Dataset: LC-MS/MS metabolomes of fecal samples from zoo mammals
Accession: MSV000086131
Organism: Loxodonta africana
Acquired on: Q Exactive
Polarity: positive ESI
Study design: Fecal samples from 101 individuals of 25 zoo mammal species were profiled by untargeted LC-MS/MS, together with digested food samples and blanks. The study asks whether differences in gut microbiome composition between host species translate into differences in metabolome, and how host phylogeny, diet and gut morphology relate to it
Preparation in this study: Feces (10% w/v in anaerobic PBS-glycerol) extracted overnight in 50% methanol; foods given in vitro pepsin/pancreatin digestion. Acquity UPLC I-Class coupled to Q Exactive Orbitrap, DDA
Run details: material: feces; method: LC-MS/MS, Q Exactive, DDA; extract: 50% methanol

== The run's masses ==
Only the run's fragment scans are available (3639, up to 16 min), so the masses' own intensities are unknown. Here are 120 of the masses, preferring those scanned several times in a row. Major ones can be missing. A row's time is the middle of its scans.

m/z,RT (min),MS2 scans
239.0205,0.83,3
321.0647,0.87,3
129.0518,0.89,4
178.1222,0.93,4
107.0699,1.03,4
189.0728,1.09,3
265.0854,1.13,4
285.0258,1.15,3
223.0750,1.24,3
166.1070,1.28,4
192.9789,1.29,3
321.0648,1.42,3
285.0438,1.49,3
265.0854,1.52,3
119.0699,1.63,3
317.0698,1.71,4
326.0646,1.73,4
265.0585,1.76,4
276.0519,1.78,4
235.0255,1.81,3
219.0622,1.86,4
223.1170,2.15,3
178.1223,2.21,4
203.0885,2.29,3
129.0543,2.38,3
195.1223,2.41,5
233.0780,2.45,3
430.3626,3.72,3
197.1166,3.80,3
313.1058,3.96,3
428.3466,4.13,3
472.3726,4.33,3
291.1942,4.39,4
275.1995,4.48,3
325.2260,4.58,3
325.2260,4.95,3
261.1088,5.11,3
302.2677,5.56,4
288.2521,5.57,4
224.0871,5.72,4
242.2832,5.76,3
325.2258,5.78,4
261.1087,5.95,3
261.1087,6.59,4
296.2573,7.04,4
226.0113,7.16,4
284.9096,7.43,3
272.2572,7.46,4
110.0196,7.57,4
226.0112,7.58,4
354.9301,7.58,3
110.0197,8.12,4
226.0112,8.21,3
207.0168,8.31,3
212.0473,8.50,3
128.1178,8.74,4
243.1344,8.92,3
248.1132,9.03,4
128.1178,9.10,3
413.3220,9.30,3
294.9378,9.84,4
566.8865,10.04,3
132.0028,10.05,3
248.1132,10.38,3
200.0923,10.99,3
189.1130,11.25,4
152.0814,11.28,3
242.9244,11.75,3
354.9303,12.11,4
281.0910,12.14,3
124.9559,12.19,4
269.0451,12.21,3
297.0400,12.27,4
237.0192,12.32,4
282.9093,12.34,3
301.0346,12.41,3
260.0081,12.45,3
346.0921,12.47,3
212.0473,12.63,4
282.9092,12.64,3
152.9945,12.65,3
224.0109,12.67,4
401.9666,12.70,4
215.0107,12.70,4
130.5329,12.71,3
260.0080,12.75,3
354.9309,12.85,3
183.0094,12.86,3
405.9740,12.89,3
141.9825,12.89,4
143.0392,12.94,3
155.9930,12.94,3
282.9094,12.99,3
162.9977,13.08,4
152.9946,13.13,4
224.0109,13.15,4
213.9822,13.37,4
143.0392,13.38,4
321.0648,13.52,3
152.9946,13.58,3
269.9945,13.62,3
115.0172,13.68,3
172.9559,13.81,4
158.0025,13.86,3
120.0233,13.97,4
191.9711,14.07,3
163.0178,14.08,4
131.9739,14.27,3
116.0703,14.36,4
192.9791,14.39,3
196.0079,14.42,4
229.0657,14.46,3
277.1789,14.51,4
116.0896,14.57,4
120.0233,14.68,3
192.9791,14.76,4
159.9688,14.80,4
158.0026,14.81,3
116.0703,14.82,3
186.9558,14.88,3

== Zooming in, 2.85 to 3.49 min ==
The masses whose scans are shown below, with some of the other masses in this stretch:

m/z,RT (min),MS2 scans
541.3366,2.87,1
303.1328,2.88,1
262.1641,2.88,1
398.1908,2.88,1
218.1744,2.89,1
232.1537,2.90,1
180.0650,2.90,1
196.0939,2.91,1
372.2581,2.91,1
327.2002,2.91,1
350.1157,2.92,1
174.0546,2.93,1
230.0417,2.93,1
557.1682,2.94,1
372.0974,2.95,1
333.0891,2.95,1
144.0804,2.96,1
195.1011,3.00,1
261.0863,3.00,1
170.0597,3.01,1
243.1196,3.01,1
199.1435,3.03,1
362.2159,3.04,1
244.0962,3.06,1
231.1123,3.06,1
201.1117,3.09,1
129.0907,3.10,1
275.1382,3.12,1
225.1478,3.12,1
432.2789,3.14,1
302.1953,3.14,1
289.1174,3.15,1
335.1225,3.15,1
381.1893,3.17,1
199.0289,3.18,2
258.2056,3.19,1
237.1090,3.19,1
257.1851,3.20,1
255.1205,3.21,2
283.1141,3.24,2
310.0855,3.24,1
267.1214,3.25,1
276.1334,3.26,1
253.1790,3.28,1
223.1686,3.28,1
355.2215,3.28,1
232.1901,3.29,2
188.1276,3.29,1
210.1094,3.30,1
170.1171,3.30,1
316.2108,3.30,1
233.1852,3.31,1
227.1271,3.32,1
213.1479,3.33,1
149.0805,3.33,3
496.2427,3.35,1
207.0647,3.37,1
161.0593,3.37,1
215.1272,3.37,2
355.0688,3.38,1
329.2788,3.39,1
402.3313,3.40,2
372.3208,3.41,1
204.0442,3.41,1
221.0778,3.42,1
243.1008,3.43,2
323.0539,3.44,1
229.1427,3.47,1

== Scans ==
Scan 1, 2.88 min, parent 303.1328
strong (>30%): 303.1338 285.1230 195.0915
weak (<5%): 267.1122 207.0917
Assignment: [M+H]+ of C16H18N2O4; best candidate, uncertain: Aspergillspin B, OCC(O)C(O)CC(O)c1nccc2c1[nH]c1ccccc12. (p = 0.54).
Peak assignments: 195.0915 = C13H11N2+ (C3H8O4 lost); 207.0917 = C14H11N2+; 267.1122 = C16H15N2O2+ (2 H2O lost); 285.1230 = C16H17N2O3+ (H2O lost); 303.1338 = precursor
Structure candidates for C16H18N2O4 [M+H]+, most likely first: Aspergillspin B, OCC(O)C(O)CC(O)c1nccc2c1[nH]c1ccccc12, p=54%; something else, p=46%

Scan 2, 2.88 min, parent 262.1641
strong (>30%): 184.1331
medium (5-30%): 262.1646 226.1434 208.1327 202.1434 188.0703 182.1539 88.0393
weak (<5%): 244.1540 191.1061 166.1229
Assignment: Ion C12H24NO5+, likely [M+H]+ of C12H23NO5; structure open. (p = 1.00).
Peak assignments: 88.0393 = C3H6NO2+ (C9H18O3 lost); 166.1229 = C10H16NO+; 182.1539 = C11H20NO+ (CH4O4 lost); 184.1331 = C10H18NO2+ (C2H6O3 lost); 191.1061 = C12H15O2+; 202.1434 = C10H20NO3+ (C2H4O2 lost); 208.1327 = C12H18NO2+ (3 H2O lost); 226.1434 = C12H20NO3+ (2 H2O lost); 244.1540 = C12H22NO4+ (H2O lost); 262.1646 = precursor

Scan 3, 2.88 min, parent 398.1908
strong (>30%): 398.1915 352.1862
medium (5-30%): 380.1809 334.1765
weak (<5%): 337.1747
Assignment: Ion formula probably C18H28N3O7+. (p = 0.64).
Peak assignments: 334.1765 = C17H24N3O4+ (CH2O2 + H2O lost); 337.1747 = C17H25N2O5+ (CH3NO2 lost); 352.1862 = C17H26N3O5+ (CH2O2 lost); 380.1809 = C18H26N3O6+ (H2O lost); 398.1915 = precursor

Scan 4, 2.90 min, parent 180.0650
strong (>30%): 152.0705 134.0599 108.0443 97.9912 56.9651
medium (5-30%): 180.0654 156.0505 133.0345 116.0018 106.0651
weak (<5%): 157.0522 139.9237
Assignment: Composition C9H10NO3+; not identified further. (p = 0.93).
Peak assignments: 106.0651 = C7H8N+ (C2H2O3 lost); 108.0443 = C6H6NO+ (C3H4O2 lost); 134.0599 = C8H8NO+ (CH2O2 lost); 152.0705 = C8H10NO2+ (CO lost); 180.0654 = precursor

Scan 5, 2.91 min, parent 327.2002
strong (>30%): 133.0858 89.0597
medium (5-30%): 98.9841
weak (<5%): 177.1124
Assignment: C14H30O8, seen as [M+H]+; assigned to heptaethylene glycol, OCCOCCOCCOCCOCCOCCOCCO. (p = 0.96).
Peak assignments: 89.0597 = C4H9O2+; 133.0858 = C6H13O3+ (C8H18O5 lost); 177.1124 = C8H17O4+ (C6H14O4 lost)
Structure candidates for C14H30O8 [M+H]+, most likely first: heptaethylene glycol, OCCOCCOCCOCCOCCOCCOCCO, p=96%; something else, p=4%

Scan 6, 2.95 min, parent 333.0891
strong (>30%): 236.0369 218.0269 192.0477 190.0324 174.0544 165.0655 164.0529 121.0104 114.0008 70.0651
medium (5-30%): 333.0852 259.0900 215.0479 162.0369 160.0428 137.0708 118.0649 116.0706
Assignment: Ion C16H17N2O4S+, likely [M+H]+ of C16H16N2O4S; structure open. (p = 0.76).
Peak assignments: 70.0651 = C4H8N+; 114.0008 = C4H4NOS+; 116.0706 = C5H10NO2+; 118.0649 = C8H8N+; 121.0104 = C7H5S+; 137.0708 = C7H9N2O+ (C9H8O3S lost); 160.0428 = C6H10NO2S+ (C10H7NO2 lost); 162.0369 = C9H8NS+ (C7H9NO4 lost); 164.0529 = C9H10NS+ (C7H7NO4 lost); 165.0655 = C8H9N2O2+ (C8H8O2S lost); 174.0544 = C10H8NO2+ (C6H9NO2S lost); 190.0324 = C10H8NOS+ (C6H9NO3 lost); 192.0477 = C10H10NOS+ (C6H7NO3 lost); 215.0479 = C8H11N2O3S+ (C8H6O lost); 218.0269 = C11H8NO2S+ (C5H9NO2 lost); 236.0369 = C11H10NO3S+ (C5H7NO lost); 259.0900 = C14H15N2OS+ (C2H2O3 lost)
Structure candidates for C16H18N2O5S [M+H-H2O]+, most likely first: CC1(C)SC2C(NC(=O)C(O)c3ccccc3)C(=O)N2C1C(=O)O, p=11%; something else, p=89%

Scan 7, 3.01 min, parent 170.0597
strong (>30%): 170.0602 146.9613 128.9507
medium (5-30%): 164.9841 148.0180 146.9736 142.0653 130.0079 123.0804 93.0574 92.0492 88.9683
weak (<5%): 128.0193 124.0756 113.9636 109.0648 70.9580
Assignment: Ion formula probably C11H8NO+. The call may need more than this one scan.

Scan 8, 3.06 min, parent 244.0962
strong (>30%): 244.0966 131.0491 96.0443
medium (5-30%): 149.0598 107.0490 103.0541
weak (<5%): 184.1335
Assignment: Composition C14H14NO3+; not identified further. (p = 0.94).
Peak assignments: 96.0443 = C5H6NO+ (C9H8O2 lost); 103.0541 = C8H7+ (C6H7NO3 lost); 107.0490 = C7H7O+ (C7H7NO2 lost); 131.0491 = C9H7O+ (C5H7NO2 lost); 149.0598 = C9H9O2+ (C5H5NO lost); 244.0966 = precursor

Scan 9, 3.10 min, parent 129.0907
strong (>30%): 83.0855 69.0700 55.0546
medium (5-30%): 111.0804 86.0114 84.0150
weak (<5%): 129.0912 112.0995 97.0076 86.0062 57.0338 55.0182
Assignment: Ion C7H13O2+, likely [M+H]+ of C7H12O2; structure open. (p = 0.92).
Peak assignments: 55.0182 = C3H3O+ (C4H10O lost); 55.0546 = C4H7+ (C3H6O2 lost); 57.0338 = C3H5O+ (C4H8O lost); 69.0700 = C5H9+ (C2H4O2 lost); 83.0855 = C6H11+ (CH2O2 lost); 111.0804 = C7H11O+ (H2O lost); 129.0912 = precursor
Structure candidates for C7H12O2 [M+H]+, most likely first: CCC1CCCC(=O)O1, p=4%; 4-butan-2-yloxetan-2-one, CCC(C)C1CC(=O)O1, p=4%; CC1CCC(=O)OC1C, p=4%; something else, p=88%

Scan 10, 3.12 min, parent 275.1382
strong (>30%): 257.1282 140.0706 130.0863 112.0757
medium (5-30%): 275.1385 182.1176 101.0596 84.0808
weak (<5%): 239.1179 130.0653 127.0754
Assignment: Ion C15H19N2O3+, likely [M+H]+ of C15H18N2O3; structure open. (p = 0.96).
Peak assignments: 84.0808 = C5H10N+ (C10H9NO3 lost); 101.0596 = C5H9O2+ (C10H10N2O lost); 112.0757 = C6H10NO+ (C9H9NO2 lost); 127.0754 = C7H11O2+ (C8H8N2O lost); 130.0653 = C9H8N+ (C6H11NO3 lost); 130.0863 = C6H12NO2+ (C9H7NO lost); 140.0706 = C7H10NO2+ (C8H9NO lost); 182.1176 = C10H16NO2+ (C5H3NO lost); 239.1179 = C15H15N2O+ (2 H2O lost); 257.1282 = C15H17N2O2+ (H2O lost); 275.1385 = precursor
Structure candidates for C15H18N2O3 [M+H]+, most likely first: O=C(O)CCCCNCC(=O)c1c[nH]c2ccccc12 (in silico), p=10%; something else, p=90%

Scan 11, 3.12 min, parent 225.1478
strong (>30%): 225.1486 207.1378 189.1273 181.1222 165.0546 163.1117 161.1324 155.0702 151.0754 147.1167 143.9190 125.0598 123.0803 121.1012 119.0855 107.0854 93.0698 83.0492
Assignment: Composition C13H21O3+; not identified further. (p = 1.00).
Peak assignments: 83.0492 = C5H7O+ (C8H14O2 lost); 93.0698 = C7H9+ (C6H12O3 lost); 107.0854 = C8H11+ (C5H10O3 lost); 119.0855 = C9H11+ (C4H10O3 lost); 121.1012 = C9H13+ (C4H8O3 lost); 123.0803 = C8H11O+ (C5H10O2 lost); 125.0598 = C7H9O2+ (C6H12O lost); 147.1167 = C11H15+ (C2H6O3 lost); 151.0754 = C9H11O2+ (C4H10O lost); 155.0702 = C8H11O3+ (C5H10 lost); 161.1324 = C12H17+ (CH2O2 + H2O lost); 163.1117 = C11H15O+ (C2H6O2 lost); 181.1222 = C11H17O2+ (C2H4O lost); 189.1273 = C13H17O+ (2 H2O lost); 207.1378 = C13H19O2+ (H2O lost); 225.1486 = precursor

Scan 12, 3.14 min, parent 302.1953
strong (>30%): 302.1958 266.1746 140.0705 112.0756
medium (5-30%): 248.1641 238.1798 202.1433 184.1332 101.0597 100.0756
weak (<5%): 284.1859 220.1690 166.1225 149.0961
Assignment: Ion C15H28NO5+, likely [M+H]+ of C15H27NO5; structure open. (p = 0.92).
Peak assignments: 100.0756 = C5H10NO+; 101.0597 = C5H9O2+; 112.0756 = C6H10NO+ (C9H18O4 lost); 140.0705 = C7H10NO2+ (C8H18O3 lost); 149.0961 = C10H13O+; 166.1225 = C10H16NO+ (C5H12O4 lost); 184.1332 = C10H18NO2+ (C5H10O3 lost); 202.1433 = C10H20NO3+ (C5H8O2 lost); 220.1690 = C14H22NO+; 238.1798 = C14H24NO2+ (CH2O2 + H2O lost); 248.1641 = C15H22NO2+ (3 H2O lost); 266.1746 = C15H24NO3+ (2 H2O lost); 284.1859 = C15H26NO4+ (H2O lost); 302.1958 = precursor

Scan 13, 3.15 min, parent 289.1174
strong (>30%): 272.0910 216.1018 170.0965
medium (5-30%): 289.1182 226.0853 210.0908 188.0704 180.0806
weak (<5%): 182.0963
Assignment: Composition C15H17N2O4+; not identified further. (p = 1.00).
Peak assignments: 170.0965 = C12H12N+ (C3H5NO4 lost); 180.0806 = C13H10N+ (C2H7NO4 lost); 182.0963 = C13H12N+ (C2H5NO4 lost); 188.0704 = C11H10NO2+ (C4H7NO2 lost); 210.0908 = C14H12NO+ (CH5NO3 lost); 216.1018 = C13H14NO2+ (C2H3NO2 lost); 226.0853 = C14H12NO2+ (CH5NO2 lost); 272.0910 = C15H14NO4+ (NH3 lost); 289.1182 = precursor

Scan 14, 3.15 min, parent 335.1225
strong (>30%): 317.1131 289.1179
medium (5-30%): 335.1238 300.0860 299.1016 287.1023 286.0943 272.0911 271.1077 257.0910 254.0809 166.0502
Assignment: Ion C16H19N2O6+, likely [M+H]+ of C16H18N2O6; structure open. (p = 0.84).
Peak assignments: 166.0502 = C8H8NO3+ (C8H11NO3 lost); 254.0809 = C15H12NO3+; 257.0910 = C14H13N2O3+ (C2H6O3 lost); 271.1077 = C15H15N2O3+ (CH2O2 + H2O lost); 272.0911 = C15H14NO4+ (CH5NO2 lost); 286.0943 = C15H14N2O4+•; 287.1023 = C15H15N2O4+ (CH4O2 lost); 289.1179 = C15H17N2O4+ (CH2O2 lost); 299.1016 = C16H15N2O4+ (2 H2O lost); 300.0860 = C16H14NO5+ (H2O + NH3 lost); 317.1131 = C16H17N2O5+ (H2O lost); 335.1238 = precursor

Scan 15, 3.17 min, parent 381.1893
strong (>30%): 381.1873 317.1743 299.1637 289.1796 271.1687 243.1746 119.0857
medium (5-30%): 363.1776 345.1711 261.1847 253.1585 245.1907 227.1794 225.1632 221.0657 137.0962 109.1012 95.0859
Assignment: Ion C20H29O7+, likely [M+H]+ of C20H28O7; structure open. (p = 0.72).
Peak assignments: 95.0859 = C7H11+; 109.1012 = C8H13+; 119.0857 = C9H11+; 137.0962 = C9H13O+; 221.0657 = C8H13O7+ (C12H16 lost); 225.1632 = C17H21+ (C3H8O7 lost); 227.1794 = C17H23+ (C3H6O7 lost); 243.1746 = C17H23O+ (C3H6O6 lost); 245.1907 = C17H25O+ (C3H4O6 lost); 253.1585 = C18H21O+; 261.1847 = C17H25O2+ (C3H4O5 lost); 271.1687 = C18H23O2+ (C2H6O5 lost); 289.1796 = C18H25O3+ (C2H4O4 lost); 299.1637 = C19H23O3+; 317.1743 = C19H25O4+ (CH2O2 + H2O lost); 381.1873 = precursor

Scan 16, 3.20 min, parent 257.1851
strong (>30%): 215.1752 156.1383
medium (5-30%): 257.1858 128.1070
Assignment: Composition C13H25N2O3+; not identified further. (p = 0.99).
Peak assignments: 128.1070 = C7H14NO+ (C6H11NO2 lost); 156.1383 = C9H18NO+ (C4H7NO2 lost); 215.1752 = C11H23N2O2+ (C2H2O lost); 257.1858 = precursor

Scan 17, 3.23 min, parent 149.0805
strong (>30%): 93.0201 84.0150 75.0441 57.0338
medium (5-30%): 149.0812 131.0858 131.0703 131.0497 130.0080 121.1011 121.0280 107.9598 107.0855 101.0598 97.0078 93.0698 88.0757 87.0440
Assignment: Composition C6H13O4+; not identified further. (p = 0.99).
Peak assignments: 57.0338 = C3H5O+ (C3H8O3 lost); 75.0441 = C3H7O2+ (C3H6O2 lost); 87.0440 = C4H7O2+ (C2H6O2 lost); 101.0598 = C5H9O2+ (CH4O2 lost); 131.0703 = C6H11O3+ (H2O lost); 149.0812 = precursor

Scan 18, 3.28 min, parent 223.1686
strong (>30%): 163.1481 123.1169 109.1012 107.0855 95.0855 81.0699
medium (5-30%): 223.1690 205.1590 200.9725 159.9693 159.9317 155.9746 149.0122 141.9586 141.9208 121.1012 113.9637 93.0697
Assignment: Ion C14H23O2+, likely [M+H]+ of C14H22O2; structure open. (p = 0.78).
Peak assignments: 81.0699 = C6H9+ (C8H14O2 lost); 93.0697 = C7H9+ (C7H14O2 lost); 95.0855 = C7H11+ (C7H12O2 lost); 107.0855 = C8H11+ (C6H12O2 lost); 109.1012 = C8H13+ (C6H10O2 lost); 121.1012 = C9H13+ (C5H10O2 lost); 123.1169 = C9H15+ (C5H8O2 lost); 163.1481 = C12H19+ (C2H4O2 lost); 205.1590 = C14H21O+ (H2O lost); 223.1690 = precursor

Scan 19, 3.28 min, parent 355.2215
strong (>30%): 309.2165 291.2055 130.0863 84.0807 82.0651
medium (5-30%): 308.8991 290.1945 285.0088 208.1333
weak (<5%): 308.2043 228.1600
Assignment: Mass differences fit CH2O2 to 309.2165, CH2O2 + H2O to 291.2055. Tentative formulas, best first: C18H31N2O5+, score 0.90. Top candidate: [M+H]+ of C18H30N2O5. If C18H31N2O5+: fragments: 309.2165 C17H29N2O3+, 228.1600 C12H22NO3+, 208.1333 C12H18NO2+, 130.0863 C6H12NO2+, 84.0807 C5H10N+, 82.0651 C5H8N+.

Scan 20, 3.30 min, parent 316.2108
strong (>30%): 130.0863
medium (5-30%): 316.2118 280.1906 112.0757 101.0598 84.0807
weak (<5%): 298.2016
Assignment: Ion C16H30NO5+, likely [M+H]+ of C16H29NO5; structure open. (p = 0.72).
Peak assignments: 84.0807 = C5H10N+; 101.0598 = C5H9O2+; 112.0757 = C6H10NO+; 130.0863 = C6H12NO2+ (C10H18O3 lost); 280.1906 = C16H26NO3+ (2 H2O lost); 298.2016 = C16H28NO4+ (H2O lost); 316.2118 = precursor

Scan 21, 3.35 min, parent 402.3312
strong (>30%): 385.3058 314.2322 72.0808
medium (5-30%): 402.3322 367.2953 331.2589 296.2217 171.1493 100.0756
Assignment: Ion C21H44N3O4+, likely [M+H]+ of C21H43N3O4; structure open. (p = 0.93).
Peak assignments: 72.0808 = C4H10N+; 100.0756 = C5H10NO+; 171.1493 = C9H19N2O+; 314.2322 = C17H32NO4+ (C4H12N2 lost); 331.2589 = C17H35N2O4+ (C4H9N lost); 367.2953 = C21H39N2O3+ (H2O + NH3 lost); 385.3058 = C21H41N2O4+ (NH3 lost); 402.3322 = precursor
Structure candidates for C21H43N3O4 [M+H]+, most likely first: NCCCCNCCCNC(=O)CC(O)CCCCCCCCCCC(=O)O (in silico), p=7%; NCCCNCCCCNC(=O)CC(O)CCCCCCCCCCC(=O)O (in silico), p=4%; something else, p=89%

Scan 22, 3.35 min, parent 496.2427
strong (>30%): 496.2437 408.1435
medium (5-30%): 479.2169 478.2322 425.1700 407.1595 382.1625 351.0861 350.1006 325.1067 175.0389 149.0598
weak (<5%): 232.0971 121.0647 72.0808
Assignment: Ion C27H34N3O6+, likely [M+H]+ of C27H33N3O6; structure open. (p = 0.95).
Peak assignments: 72.0808 = C4H10N+; 121.0647 = C8H9O+; 149.0598 = C9H9O2+; 175.0389 = C10H7O3+; 232.0971 = C13H14NO3+; 325.1067 = C19H17O5+ (C8H17N3O lost); 351.0861 = C20H15O6+ (C7H19N3 lost); 407.1595 = C23H23N2O5+ (C4H11NO lost); 408.1435 = C23H22NO6+ (C4H12N2 lost); 425.1700 = C23H25N2O6+ (C4H9N lost); 478.2322 = C27H32N3O5+ (H2O lost); 479.2169 = C27H31N2O6+ (NH3 lost); 496.2437 = precursor
Structure candidates for C27H33N3O6 [M+H]+, most likely first: COc1ccc2cc1Oc1cc(cc(OC)c1O)C=CC(=O)NCCCCNCCCNC(=O)C=C2, p=7%; COc1cc2ccc1Oc1cc(cc(OC)c1O)C=CC(=O)NCCCCNCCCNC(=O)C=C2 (in silico), p=5%; COc1c2ccc(c1OC)Oc1cc(ccc1O)C=CC(=O)NCCCNCCCCNC(=O)C=C2, p=4%; something else, p=84%

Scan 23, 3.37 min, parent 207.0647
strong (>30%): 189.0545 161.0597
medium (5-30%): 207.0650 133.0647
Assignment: Ion C11H11O4+, likely [M+H]+ of C11H10O4; structure open. (p = 0.85).
Peak assignments: 133.0647 = C9H9O+ (C2H2O3 lost); 161.0597 = C10H9O2+ (CH2O2 lost); 189.0545 = C11H9O3+ (H2O lost); 207.0650 = precursor

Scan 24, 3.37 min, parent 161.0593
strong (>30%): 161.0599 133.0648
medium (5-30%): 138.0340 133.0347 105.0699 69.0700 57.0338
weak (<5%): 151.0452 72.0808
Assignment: Composition C10H9O2+; not identified further. (p = 1.00).
Peak assignments: 57.0338 = C3H5O+ (C7H4O lost); 105.0699 = C8H9+ (C2O2 lost); 133.0648 = C9H9O+ (CO lost); 161.0599 = precursor

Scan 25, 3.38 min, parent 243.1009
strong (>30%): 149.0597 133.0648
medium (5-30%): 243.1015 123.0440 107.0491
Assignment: C15H14O3, [M+H]+: Equol or an isomer (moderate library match). Oc1ccc(C2COc3cc(O)ccc3C2)cc1.
Peak assignments: 107.0491 = C7H7O+ (C8H8O2 lost); 123.0440 = C7H7O2+ (C8H8O lost); 133.0648 = C9H9O+ (C6H6O2 lost); 149.0597 = C9H9O2+ (C6H6O lost); 243.1015 = precursor

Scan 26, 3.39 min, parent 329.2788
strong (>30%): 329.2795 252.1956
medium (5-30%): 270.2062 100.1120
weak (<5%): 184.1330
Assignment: Mass differences fit C3H9N to 270.2062. Tentative formulas, best first: C18H37N2O3+, score 0.85. Top candidate: [M+H]+ of C18H36N2O3. If C18H37N2O3+: fragments: 270.2062 C15H28NO3+, 252.1956 C15H26NO2+, 184.1330 C10H18NO2+, 100.1120 C6H14N+.

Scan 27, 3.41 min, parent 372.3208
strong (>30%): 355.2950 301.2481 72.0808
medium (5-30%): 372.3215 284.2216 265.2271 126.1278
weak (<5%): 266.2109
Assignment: Ion formula probably C20H42N3O3+. (p = 0.75).
Peak assignments: 72.0808 = C4H10N+; 126.1278 = C8H16N+; 284.2216 = C16H30NO3+ (C4H12N2 lost); 301.2481 = C16H33N2O3+ (C4H9N lost); 355.2950 = C20H39N2O3+ (NH3 lost); 372.3215 = precursor

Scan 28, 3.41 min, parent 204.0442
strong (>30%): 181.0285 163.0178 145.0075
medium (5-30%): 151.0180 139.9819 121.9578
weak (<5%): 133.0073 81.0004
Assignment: Composition C14H6NO+; not identified further. Possibly formed in the source. (p = 0.91)

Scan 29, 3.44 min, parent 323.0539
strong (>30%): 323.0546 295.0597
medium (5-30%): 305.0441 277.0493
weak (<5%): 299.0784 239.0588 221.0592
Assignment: Ion C18H11O6+, likely [M+H]+ of C18H10O6; structure open. (p = 0.81).
Peak assignments: 221.0592 = C15H9O2+ (C3H2O4 lost); 277.0493 = C17H9O4+ (CH2O2 lost); 295.0597 = C17H11O5+ (CO lost); 323.0546 = precursor

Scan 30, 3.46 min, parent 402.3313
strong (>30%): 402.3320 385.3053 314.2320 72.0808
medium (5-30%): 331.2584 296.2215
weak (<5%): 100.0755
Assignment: Ion C21H44N3O4+, likely [M+H]+ of C21H43N3O4; structure open. (p = 0.93).
Peak assignments: 72.0808 = C4H10N+; 100.0755 = C5H10NO+; 314.2320 = C17H32NO4+ (C4H12N2 lost); 331.2584 = C17H35N2O4+ (C4H9N lost); 385.3053 = C21H41N2O4+ (NH3 lost); 402.3320 = precursor
Structure candidates for C21H43N3O4 [M+H]+, most likely first: NCCCCNCCCNC(=O)CC(O)CCCCCCCCCCC(=O)O (in silico), p=7%; NCCCNCCCCNC(=O)CC(O)CCCCCCCCCCC(=O)O (in silico), p=4%; something else, p=89%

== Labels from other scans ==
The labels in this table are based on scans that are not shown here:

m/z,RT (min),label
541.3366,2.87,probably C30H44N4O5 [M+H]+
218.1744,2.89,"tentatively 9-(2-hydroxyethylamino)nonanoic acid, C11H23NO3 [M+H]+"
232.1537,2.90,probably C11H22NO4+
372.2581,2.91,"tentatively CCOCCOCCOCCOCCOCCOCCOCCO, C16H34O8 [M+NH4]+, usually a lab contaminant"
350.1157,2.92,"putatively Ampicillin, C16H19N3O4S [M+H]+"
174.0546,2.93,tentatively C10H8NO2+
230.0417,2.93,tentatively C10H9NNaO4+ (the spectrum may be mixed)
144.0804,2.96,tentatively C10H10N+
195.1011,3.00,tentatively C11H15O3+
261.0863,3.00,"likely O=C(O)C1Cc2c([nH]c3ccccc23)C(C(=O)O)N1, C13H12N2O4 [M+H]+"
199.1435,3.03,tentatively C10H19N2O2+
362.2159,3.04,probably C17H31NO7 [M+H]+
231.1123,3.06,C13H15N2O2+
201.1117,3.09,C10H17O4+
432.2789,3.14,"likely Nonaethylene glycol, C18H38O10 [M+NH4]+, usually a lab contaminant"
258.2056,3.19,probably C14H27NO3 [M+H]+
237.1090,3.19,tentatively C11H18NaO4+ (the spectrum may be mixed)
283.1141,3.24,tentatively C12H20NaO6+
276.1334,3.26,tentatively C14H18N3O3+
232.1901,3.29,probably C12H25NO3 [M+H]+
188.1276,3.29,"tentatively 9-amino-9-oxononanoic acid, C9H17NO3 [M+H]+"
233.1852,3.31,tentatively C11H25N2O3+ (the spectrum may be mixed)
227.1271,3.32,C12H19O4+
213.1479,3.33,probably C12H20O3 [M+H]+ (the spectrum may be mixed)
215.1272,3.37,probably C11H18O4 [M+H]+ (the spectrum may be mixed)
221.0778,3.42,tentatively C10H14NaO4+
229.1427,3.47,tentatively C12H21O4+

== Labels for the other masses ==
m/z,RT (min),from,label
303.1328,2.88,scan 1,"tentatively Aspergillspin B, C16H18N2O4 [M+H]+"
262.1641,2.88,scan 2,probably C12H23NO5 [M+H]+
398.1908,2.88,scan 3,tentatively C18H28N3O7+
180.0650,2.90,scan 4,C9H10NO3+
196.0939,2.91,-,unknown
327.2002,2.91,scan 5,"heptaethylene glycol, C14H30O8 [M+H]+, usually a lab contaminant"
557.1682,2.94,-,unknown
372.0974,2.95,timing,probably [M+Na]+ of the molecule that gives 350.1157 (putatively Ampicillin)
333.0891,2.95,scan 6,probably C16H16N2O4S [M+H]+
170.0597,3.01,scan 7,tentatively C11H8NO+
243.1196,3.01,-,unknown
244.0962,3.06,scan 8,C14H14NO3+
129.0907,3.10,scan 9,probably C7H12O2 [M+H]+
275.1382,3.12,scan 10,probably C15H18N2O3 [M+H]+
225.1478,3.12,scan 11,C13H21O3+
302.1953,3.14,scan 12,probably C15H27NO5 [M+H]+
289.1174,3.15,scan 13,C15H17N2O4+
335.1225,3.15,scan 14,probably C16H18N2O6 [M+H]+
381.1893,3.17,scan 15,probably C20H28O7 [M+H]+
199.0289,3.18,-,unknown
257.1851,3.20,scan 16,C13H25N2O3+
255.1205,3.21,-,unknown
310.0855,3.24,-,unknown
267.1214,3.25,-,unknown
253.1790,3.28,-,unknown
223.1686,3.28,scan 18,probably C14H22O2 [M+H]+
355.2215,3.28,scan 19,unknown
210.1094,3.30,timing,probably [M+Na]+ of the molecule that gives 188.1276 (tentatively 9-amino-9-oxononanoic acid)
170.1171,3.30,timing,probably [M+H-H2O]+ of the molecule that gives 188.1276 (tentatively 9-amino-9-oxononanoic acid)
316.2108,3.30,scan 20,probably C16H29NO5 [M+H]+
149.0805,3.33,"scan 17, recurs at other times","C6H13O4+ (perhaps background, or a peak's tail)"
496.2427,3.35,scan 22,probably C27H33N3O6 [M+H]+
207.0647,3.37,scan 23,probably C11H10O4 [M+H]+
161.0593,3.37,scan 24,C10H9O2+
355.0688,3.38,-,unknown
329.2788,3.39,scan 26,unknown
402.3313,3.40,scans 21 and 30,probably C21H43N3O4 [M+H]+
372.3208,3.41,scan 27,tentatively C20H42N3O3+
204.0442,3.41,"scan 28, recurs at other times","probably C14H6NO+ (perhaps background, or a peak's tail)"
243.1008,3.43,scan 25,"tentatively Equol or an isomer, C15H14O3 [M+H]+"
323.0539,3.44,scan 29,probably C18H10O6 [M+H]+

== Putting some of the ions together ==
- At 2.92 min, 2 masses probably come from one molecule, putatively Ampicillin (C16H19N3O4S): 350.1157 [M+H]+ and 372.0974 [M+Na]+.
- At 3.29 min, 3 masses probably come from one molecule, tentatively 9-amino-9-oxononanoic acid (C9H17NO3): 188.1276 [M+H]+, 210.1094 [M+Na]+ and 170.1171 [M+H-H2O]+.